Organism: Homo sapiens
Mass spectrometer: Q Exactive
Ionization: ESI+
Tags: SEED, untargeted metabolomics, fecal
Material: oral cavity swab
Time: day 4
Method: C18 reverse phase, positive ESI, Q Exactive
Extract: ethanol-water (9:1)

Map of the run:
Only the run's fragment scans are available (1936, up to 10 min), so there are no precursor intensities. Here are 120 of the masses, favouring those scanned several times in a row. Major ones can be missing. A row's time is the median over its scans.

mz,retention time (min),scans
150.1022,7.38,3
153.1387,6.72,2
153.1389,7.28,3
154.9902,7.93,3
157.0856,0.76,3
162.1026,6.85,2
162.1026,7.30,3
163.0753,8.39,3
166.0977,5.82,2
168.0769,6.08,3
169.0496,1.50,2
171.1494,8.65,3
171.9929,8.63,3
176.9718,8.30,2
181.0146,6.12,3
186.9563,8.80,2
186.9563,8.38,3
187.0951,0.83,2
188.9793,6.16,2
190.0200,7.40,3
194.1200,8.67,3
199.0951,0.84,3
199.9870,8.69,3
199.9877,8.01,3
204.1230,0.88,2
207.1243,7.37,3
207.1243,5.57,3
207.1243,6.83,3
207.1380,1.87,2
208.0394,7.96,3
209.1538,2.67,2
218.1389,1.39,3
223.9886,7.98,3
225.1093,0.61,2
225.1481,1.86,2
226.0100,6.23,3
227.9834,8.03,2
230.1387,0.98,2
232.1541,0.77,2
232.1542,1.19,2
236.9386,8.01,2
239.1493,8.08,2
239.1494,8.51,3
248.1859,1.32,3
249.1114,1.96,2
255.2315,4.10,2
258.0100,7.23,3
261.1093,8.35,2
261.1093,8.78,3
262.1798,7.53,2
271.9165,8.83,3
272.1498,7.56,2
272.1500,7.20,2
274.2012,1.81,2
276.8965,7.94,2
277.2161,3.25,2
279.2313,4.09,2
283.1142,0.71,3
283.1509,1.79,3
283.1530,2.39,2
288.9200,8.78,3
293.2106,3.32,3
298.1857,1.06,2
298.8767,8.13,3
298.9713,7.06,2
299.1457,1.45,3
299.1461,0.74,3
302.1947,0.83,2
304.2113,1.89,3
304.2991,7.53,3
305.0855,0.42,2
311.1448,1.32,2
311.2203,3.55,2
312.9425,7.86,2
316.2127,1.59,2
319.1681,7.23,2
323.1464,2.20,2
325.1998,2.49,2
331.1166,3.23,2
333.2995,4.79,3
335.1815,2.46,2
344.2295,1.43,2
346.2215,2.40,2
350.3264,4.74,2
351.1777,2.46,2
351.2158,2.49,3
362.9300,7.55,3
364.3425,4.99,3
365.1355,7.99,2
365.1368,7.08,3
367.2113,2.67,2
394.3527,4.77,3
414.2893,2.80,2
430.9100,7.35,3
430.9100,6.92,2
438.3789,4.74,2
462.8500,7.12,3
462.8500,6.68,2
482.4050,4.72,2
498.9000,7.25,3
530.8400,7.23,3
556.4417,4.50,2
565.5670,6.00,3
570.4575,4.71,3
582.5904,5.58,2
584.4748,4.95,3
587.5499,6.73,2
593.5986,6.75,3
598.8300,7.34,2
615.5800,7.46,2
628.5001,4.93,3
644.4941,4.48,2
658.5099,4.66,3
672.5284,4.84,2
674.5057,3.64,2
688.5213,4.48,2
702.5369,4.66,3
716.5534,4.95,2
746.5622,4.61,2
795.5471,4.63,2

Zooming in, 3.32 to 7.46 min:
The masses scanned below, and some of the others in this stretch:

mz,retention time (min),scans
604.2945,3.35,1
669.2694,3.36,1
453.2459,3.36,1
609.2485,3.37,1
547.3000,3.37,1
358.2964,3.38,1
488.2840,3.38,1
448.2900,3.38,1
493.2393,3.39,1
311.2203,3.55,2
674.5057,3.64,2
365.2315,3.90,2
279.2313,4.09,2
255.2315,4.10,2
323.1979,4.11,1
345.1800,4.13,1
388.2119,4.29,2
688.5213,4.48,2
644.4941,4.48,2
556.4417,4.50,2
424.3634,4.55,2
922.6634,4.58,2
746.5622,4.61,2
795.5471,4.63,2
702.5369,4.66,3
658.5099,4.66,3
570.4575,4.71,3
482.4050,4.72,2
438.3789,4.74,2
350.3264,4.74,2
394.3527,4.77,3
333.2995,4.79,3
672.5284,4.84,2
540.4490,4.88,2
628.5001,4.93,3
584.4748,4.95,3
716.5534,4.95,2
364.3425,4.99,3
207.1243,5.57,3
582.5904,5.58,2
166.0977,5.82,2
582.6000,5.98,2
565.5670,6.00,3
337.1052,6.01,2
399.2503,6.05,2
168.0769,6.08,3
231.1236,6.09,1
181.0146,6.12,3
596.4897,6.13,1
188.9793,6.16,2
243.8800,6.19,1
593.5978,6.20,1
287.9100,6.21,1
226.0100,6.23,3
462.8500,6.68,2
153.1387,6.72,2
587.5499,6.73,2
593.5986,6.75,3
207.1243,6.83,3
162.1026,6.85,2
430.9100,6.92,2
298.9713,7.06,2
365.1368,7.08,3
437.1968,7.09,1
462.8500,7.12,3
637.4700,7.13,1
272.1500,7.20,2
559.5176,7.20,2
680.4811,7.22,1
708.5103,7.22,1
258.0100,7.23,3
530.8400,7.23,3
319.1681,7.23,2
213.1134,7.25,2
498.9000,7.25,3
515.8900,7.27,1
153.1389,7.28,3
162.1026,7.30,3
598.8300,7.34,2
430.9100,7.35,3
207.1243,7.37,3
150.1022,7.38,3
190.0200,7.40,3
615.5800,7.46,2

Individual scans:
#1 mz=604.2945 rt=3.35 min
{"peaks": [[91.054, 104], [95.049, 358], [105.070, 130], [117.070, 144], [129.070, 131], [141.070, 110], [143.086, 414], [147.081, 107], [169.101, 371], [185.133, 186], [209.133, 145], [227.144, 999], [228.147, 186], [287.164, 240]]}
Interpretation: Likely formula C28H42O13 ([M+NH4]+, ion C28H46NO13+). A better scan would help confirm this. Confidence 0.87.

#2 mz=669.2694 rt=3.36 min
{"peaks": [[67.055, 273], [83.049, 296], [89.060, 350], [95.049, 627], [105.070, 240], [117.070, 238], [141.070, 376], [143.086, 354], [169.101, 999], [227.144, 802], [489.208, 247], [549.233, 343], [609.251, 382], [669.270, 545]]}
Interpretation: Likely formula C30H46O15 ([M+Na]+, ion C30H46NaO15+). Another ion of the same compound would help confirm this. Confidence 0.79.

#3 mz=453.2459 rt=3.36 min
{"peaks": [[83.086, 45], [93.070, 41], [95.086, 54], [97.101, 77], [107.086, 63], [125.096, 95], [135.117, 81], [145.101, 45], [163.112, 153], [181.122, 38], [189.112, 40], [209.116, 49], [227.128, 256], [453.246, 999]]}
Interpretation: Tentative composition C24H37O8+. Another ion of the same compound would help confirm this. Confidence 0.69.

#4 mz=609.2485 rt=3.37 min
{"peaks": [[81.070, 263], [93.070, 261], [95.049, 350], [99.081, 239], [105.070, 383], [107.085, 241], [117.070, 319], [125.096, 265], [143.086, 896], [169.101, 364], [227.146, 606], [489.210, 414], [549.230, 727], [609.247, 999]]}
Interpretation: Appears at about the same time as scan 1, and the two masses fit one molecule, C28H42O13, as [M+NH4]+ there and [M+Na]+ here. From this scan alone: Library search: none. Formula: undetermined. Losses from the precursor: C2H4O2 to 549.230. By mass alone: 169.101 C13H13+, 143.086 C11H11+, 117.070 C9H9+, 105.070 C8H9+, 95.049 C6H7O+.

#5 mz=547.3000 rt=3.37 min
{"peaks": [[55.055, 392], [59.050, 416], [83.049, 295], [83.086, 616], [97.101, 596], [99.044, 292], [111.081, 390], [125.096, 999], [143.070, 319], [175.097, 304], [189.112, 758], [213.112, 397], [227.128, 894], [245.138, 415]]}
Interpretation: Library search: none. Ranked ion formulas (unconfirmed): C29H43N2O8+, score 0.09. By mass alone: 97.101 C7H13+, 83.086 C6H11+, 83.049 C5H7O+, 59.050 C3H7O+, 55.055 C4H7+.

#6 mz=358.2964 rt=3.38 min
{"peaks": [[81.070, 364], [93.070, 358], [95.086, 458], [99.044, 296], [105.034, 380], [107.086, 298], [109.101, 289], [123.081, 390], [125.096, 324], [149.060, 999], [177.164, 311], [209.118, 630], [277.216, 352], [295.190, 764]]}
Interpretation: Tentative composition C20H40NO4+. A better scan would help confirm this. Confidence 0.75.

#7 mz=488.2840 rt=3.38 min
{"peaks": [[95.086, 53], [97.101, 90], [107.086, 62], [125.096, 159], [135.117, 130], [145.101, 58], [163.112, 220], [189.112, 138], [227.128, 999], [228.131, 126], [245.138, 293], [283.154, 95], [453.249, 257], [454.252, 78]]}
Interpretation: Tentative composition C24H42NO9+. Another ion of the same compound would help confirm this. Confidence 0.60.

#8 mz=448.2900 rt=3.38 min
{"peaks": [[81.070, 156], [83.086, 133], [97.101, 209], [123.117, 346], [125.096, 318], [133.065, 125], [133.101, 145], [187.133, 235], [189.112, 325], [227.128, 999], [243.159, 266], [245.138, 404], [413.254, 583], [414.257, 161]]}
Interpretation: Fragments: 413.254 C22H37O7+, 245.138 C12H21O5+, 227.128 C12H19O4+, 123.117 C9H15+. Tentative composition C22H42NO8+.

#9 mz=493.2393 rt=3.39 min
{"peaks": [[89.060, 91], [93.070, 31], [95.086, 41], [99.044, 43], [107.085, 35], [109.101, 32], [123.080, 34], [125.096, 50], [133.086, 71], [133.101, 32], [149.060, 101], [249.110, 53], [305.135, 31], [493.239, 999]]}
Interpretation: Peaks explained: 149.060 C9H9O2+, 133.086 C6H13O3+, 89.060 C4H9O2+. Tentative composition C24H38NaO9+. Confidence 0.56.

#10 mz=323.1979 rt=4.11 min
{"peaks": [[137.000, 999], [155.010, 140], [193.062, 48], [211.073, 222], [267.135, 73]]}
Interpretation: Ion formula C17H32KO3+; adduct and structure open. Another ion of the same compound would help confirm this. Confidence 0.95.

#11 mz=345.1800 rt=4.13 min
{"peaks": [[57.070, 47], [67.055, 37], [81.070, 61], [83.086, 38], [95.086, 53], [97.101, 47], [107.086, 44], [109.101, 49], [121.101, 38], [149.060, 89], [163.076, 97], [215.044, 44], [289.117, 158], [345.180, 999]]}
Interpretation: Tentatively butyl 3-dibutoxyphosphorylpropanoate, CCCCOC(=O)CCP(=O)(OCCCC)OCCCC (C15H31O5P, [M+Na]+). Confidence 0.68. Likely class: Organic phosphonic acids and derivatives. Another ion of the same compound would help confirm this.

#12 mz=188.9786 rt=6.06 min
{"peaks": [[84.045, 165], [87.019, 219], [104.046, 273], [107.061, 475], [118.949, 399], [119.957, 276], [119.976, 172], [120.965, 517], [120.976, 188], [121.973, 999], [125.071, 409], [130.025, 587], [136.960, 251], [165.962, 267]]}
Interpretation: Likely inorganic or metal-containing ion. A better scan would help confirm this. Confidence 0.78.

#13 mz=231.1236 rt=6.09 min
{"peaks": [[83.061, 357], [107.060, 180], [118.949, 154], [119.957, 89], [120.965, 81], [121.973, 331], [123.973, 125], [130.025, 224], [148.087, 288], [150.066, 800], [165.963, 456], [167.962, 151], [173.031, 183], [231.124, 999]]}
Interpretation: Ion formula C12H15N4O+; adduct and structure open. A better scan would help confirm this.

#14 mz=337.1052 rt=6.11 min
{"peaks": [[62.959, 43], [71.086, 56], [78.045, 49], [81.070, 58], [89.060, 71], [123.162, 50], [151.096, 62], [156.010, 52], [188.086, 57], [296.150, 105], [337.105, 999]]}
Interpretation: Tentative composition C18H18NaO5+. A better scan would help confirm this.

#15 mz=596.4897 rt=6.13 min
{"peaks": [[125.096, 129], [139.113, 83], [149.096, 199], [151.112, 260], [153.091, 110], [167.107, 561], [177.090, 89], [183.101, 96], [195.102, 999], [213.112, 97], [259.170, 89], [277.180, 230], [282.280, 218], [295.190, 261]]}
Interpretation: Tentative composition C35H66NO6+. A better scan would help confirm this. Confidence 0.88.

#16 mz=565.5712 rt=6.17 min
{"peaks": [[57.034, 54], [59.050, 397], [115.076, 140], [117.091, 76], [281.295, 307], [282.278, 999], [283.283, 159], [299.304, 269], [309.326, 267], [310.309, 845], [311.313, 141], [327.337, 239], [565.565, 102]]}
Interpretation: Assigned ions: 310.309 C20H40NO+, 282.278 C18H36NO+, 59.050 C3H7O+. Likely N-[2-(hexadecanoylamino)ethyl]octadecanamide, CCCCCCCCCCCCCCCCCC(=O)NCCNC(=O)CCCCCCCCCCCCCCC or a close isomer (C36H72N2O2, [M+H]+). Confidence 0.78. Likely class: Fatty Acyls.

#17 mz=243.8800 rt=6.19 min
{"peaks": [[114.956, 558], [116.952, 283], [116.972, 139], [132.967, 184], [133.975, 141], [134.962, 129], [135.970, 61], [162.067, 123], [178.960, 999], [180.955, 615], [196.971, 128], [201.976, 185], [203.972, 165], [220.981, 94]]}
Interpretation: Likely inorganic or metal-containing ion. Confidence 0.80.

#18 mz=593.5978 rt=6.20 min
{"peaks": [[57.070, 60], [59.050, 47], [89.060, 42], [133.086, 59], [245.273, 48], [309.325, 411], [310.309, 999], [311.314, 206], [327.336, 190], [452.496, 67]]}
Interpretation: Peaks explained: 327.336 C20H43N2O+, 310.309 C20H40NO+, 309.325 C20H41N2+, 59.050 C3H7O+, 57.070 C4H9+. Likely CCCCCCCCCCCCCCCCCC(=O)NCCNC(=O)CCCCCCCCCCCCCCCCC or a close isomer (C38H76N2O2, [M+H]+). Confidence 0.74. Likely class: Fatty Acyls.

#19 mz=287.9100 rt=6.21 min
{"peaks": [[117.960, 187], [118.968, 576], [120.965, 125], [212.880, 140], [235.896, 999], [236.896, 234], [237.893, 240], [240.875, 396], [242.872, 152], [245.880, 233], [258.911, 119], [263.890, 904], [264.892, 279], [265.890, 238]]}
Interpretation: Likely inorganic or metal-containing ion. Confidence 0.80.

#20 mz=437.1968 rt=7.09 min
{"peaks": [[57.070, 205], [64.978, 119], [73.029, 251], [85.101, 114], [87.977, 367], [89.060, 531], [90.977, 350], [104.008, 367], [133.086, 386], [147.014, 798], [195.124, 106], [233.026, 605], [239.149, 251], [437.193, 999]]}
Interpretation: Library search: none. Formula: undetermined. By mass alone: 133.086 C6H13O3+, 89.060 C4H9O2+, 85.101 C6H13+, 73.029 C3H5O2+, 57.070 C4H9+. Possible markers: 133.086 (polyethylene glycol unit), 89.060 (polyethylene glycol unit).

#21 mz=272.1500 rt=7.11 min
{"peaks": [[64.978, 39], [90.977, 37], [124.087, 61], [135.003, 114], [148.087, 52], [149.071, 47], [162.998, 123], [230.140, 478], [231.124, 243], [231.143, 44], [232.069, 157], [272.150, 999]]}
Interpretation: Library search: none. Formula: undetermined. Losses from the precursor: C2H2O to 230.140. By mass alone: 148.087 C8H10N3+, 124.087 C6H10N3+.

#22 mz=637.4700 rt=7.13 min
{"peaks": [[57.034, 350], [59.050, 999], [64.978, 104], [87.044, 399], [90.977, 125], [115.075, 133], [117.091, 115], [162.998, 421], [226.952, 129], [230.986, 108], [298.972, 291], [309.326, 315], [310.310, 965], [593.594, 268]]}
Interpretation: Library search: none. Formula: undetermined. By mass alone: 117.091 C6H13O2+, 87.044 C4H7O2+, 59.050 C3H7O+, 57.034 C3H5O+.

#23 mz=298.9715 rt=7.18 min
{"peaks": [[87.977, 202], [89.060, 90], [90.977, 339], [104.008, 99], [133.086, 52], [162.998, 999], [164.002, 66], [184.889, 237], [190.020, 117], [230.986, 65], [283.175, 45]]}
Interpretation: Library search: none. Formula: undetermined. By mass alone: 89.060 C4H9O2+.

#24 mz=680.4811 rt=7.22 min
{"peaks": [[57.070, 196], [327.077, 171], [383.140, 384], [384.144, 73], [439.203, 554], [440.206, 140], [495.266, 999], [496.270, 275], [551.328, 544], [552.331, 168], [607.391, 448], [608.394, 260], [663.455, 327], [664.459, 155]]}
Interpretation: Assigned ions: 495.266 C30H40O4P+, 439.203 C26H32O4P+. [M+NH4]+ of C42H63O4P, probably Tris(2,4-di-tert-butylphenyl)phosphate, CC(C)(C)c1ccc(OP(=O)(Oc2ccc(C(C)(C)C)cc2C(C)(C)C)Oc2ccc(C(C)(C)C)cc2C(C)(C)C)c(C(C)(C)C)c1. Confidence 0.86. Likely class: Organic phosphoric acids and derivatives.
Chance of each structure for C42H63O4P [M+NH4]+:
  Tris(2,4-di-tert-butylphenyl)phosphate, CC(C)(C)c1ccc(OP(=O)(Oc2ccc(C(C)(C)C)cc2C(C)(C)C)Oc2ccc(C(C)(C)C)cc2C(C)(C)C)c(C(C)(C)C)c1 86%
  other 14%

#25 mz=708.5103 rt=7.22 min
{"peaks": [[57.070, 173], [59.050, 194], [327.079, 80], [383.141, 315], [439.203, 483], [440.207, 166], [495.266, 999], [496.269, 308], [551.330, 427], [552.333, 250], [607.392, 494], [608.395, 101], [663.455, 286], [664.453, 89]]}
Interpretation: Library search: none. Ranked ion formulas (unconfirmed): C46H66N3O3+, score 0.09. Losses from the precursor: C2H7N to 663.455. By mass alone: 59.050 C3H7O+, 57.070 C4H9+.

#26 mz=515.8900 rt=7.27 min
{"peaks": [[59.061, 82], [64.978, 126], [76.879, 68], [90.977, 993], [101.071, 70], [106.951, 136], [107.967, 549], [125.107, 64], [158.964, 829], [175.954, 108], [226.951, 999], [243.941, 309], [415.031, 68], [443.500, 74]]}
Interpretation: Likely inorganic or metal-containing ion. Confidence 0.80.

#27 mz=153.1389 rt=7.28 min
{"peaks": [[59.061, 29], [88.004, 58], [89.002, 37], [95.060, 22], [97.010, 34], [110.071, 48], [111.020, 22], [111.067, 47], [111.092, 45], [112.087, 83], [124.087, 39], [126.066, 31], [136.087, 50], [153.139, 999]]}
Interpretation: Tentative composition C9H17N2+. A better scan would help confirm this.

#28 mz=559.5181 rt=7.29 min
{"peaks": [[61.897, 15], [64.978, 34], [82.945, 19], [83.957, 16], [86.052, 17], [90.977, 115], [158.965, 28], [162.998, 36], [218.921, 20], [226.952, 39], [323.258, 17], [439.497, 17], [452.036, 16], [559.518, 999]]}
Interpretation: Likely inorganic or metal-containing ion. Confidence 0.80.

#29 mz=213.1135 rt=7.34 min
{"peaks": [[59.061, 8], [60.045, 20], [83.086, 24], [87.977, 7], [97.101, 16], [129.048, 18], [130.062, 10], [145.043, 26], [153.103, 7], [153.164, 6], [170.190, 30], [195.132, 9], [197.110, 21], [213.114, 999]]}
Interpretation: Tentative composition C12H13N4+. Another ion of the same compound would help confirm this.

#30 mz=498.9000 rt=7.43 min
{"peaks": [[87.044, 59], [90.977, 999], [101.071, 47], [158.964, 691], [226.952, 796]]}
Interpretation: Likely salt cluster ion. Confidence 0.96.

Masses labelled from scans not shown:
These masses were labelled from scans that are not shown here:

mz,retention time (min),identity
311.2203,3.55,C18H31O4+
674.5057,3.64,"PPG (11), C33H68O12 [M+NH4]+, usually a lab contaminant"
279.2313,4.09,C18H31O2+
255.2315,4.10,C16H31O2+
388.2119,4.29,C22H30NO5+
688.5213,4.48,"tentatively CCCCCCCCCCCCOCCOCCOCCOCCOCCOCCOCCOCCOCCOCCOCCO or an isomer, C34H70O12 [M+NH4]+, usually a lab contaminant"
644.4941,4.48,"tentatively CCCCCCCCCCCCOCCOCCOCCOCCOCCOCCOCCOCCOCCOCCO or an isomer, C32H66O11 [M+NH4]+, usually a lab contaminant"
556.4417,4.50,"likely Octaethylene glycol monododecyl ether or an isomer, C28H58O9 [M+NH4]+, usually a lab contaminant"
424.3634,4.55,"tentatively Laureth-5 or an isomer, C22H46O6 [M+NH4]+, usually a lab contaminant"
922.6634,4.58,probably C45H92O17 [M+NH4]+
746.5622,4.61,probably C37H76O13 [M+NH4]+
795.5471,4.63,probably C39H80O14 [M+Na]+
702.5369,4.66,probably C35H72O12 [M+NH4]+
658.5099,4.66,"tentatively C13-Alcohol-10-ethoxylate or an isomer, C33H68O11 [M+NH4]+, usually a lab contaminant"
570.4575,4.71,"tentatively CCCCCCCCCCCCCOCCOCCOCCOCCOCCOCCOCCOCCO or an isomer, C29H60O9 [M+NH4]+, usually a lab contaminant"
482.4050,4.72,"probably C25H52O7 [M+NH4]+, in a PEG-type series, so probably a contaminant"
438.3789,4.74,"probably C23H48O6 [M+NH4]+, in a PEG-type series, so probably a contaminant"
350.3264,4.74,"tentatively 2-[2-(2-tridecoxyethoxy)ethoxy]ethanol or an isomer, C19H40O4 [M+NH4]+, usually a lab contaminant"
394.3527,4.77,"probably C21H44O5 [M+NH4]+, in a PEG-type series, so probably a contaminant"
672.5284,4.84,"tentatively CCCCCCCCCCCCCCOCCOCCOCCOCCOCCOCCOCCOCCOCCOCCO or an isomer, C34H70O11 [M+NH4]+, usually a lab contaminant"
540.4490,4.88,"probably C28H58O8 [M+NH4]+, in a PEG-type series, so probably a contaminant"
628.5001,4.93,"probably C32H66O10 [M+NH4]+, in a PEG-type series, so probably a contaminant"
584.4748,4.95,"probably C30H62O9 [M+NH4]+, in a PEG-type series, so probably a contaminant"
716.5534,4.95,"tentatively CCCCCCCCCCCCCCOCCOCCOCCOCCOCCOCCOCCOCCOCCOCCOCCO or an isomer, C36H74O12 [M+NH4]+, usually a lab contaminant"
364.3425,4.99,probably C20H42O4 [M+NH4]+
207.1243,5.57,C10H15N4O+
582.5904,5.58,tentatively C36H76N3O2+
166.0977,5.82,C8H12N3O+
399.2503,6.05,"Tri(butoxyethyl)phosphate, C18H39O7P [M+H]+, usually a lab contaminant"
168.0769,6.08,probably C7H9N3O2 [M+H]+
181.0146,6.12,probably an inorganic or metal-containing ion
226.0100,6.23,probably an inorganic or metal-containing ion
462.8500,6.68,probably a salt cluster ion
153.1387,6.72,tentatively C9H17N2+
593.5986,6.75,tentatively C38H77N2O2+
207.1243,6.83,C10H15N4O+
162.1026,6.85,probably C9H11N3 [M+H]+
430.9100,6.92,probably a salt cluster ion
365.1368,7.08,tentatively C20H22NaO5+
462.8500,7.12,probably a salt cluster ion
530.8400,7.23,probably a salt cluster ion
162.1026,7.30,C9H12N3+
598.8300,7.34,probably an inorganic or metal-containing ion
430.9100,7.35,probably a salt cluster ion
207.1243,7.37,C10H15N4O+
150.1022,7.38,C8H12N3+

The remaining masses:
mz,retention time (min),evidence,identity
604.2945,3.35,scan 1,probably C28H42O13 [M+NH4]+
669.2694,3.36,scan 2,probably C30H46O15 [M+Na]+
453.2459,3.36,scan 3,tentatively C24H37O8+
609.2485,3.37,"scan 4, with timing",probably [M+Na]+ of the molecule that gives 604.2945 (C28H42O13)
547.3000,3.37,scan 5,unlabelled
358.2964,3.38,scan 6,tentatively C20H40NO4+
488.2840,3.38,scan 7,tentatively C24H42NO9+
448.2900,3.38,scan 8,tentatively C22H42NO8+
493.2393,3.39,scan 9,tentatively C24H38NaO9+
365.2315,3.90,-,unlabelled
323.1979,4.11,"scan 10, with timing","probably C17H32KO3+, though it may just be [M+H]+ of the molecule that gives 345.1800 (tentatively butyl 3-dibutoxyphosphorylpropanoate), usually a lab contaminant"
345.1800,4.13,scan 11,"tentatively butyl 3-dibutoxyphosphorylpropanoate, C15H31O5P [M+Na]+, usually a lab contaminant"
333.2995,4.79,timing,"probably [M+H]+ of the molecule that gives 350.3264 (tentatively 2-[2-(2-tridecoxyethoxy)ethoxy]ethanol or an isomer), usually a lab contaminant"
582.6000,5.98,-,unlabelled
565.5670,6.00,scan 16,"likely N-[2-(hexadecanoylamino)ethyl]octadecanamide or an isomer, C36H72N2O2 [M+H]+, usually a lab contaminant"
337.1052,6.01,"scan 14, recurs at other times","tentatively C18H18NaO5+ (perhaps background, or a peak's tail)"
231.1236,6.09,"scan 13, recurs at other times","probably C12H15N4O+ (perhaps background, or a peak's tail)"
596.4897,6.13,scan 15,tentatively C35H66NO6+
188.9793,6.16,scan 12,probably an inorganic or metal-containing ion
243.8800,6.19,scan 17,probably an inorganic or metal-containing ion
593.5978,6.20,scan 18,"likely CCCCCCCCCCCCCCCCCC(=O)NCCNC(=O)CCCCCCCCCCCCCCCCC or an isomer, C38H76N2O2 [M+H]+, usually a lab contaminant"
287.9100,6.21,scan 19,probably an inorganic or metal-containing ion
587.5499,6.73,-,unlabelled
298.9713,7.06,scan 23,unlabelled
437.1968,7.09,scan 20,unlabelled
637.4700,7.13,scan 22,unlabelled
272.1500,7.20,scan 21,unlabelled
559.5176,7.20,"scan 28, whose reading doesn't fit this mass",unlabelled
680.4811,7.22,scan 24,"likely Tris(2,4-di-tert-butylphenyl)phosphate, C42H63O4P [M+NH4]+, usually a lab contaminant"
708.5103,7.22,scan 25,unlabelled
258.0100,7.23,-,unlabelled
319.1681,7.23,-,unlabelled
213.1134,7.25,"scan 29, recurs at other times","tentatively C12H13N4+ (perhaps background, or a peak's tail)"
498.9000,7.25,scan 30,probably a salt cluster ion
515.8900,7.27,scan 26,probably an inorganic or metal-containing ion
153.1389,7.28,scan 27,tentatively C9H17N2+
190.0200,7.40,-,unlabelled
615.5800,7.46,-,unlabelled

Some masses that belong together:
- At 3.35 min, 2 masses probably come from one molecule, C28H42O13: 604.2945 [M+NH4]+ and 609.2485 [M+Na]+.
- At 4.74 min, 2 masses probably come from one molecule, tentatively 2-[2-(2-tridecoxyethoxy)ethoxy]ethanol or an isomer (C19H40O4), usually a lab contaminant: 350.3264 [M+NH4]+ and 333.2995 [M+H]+.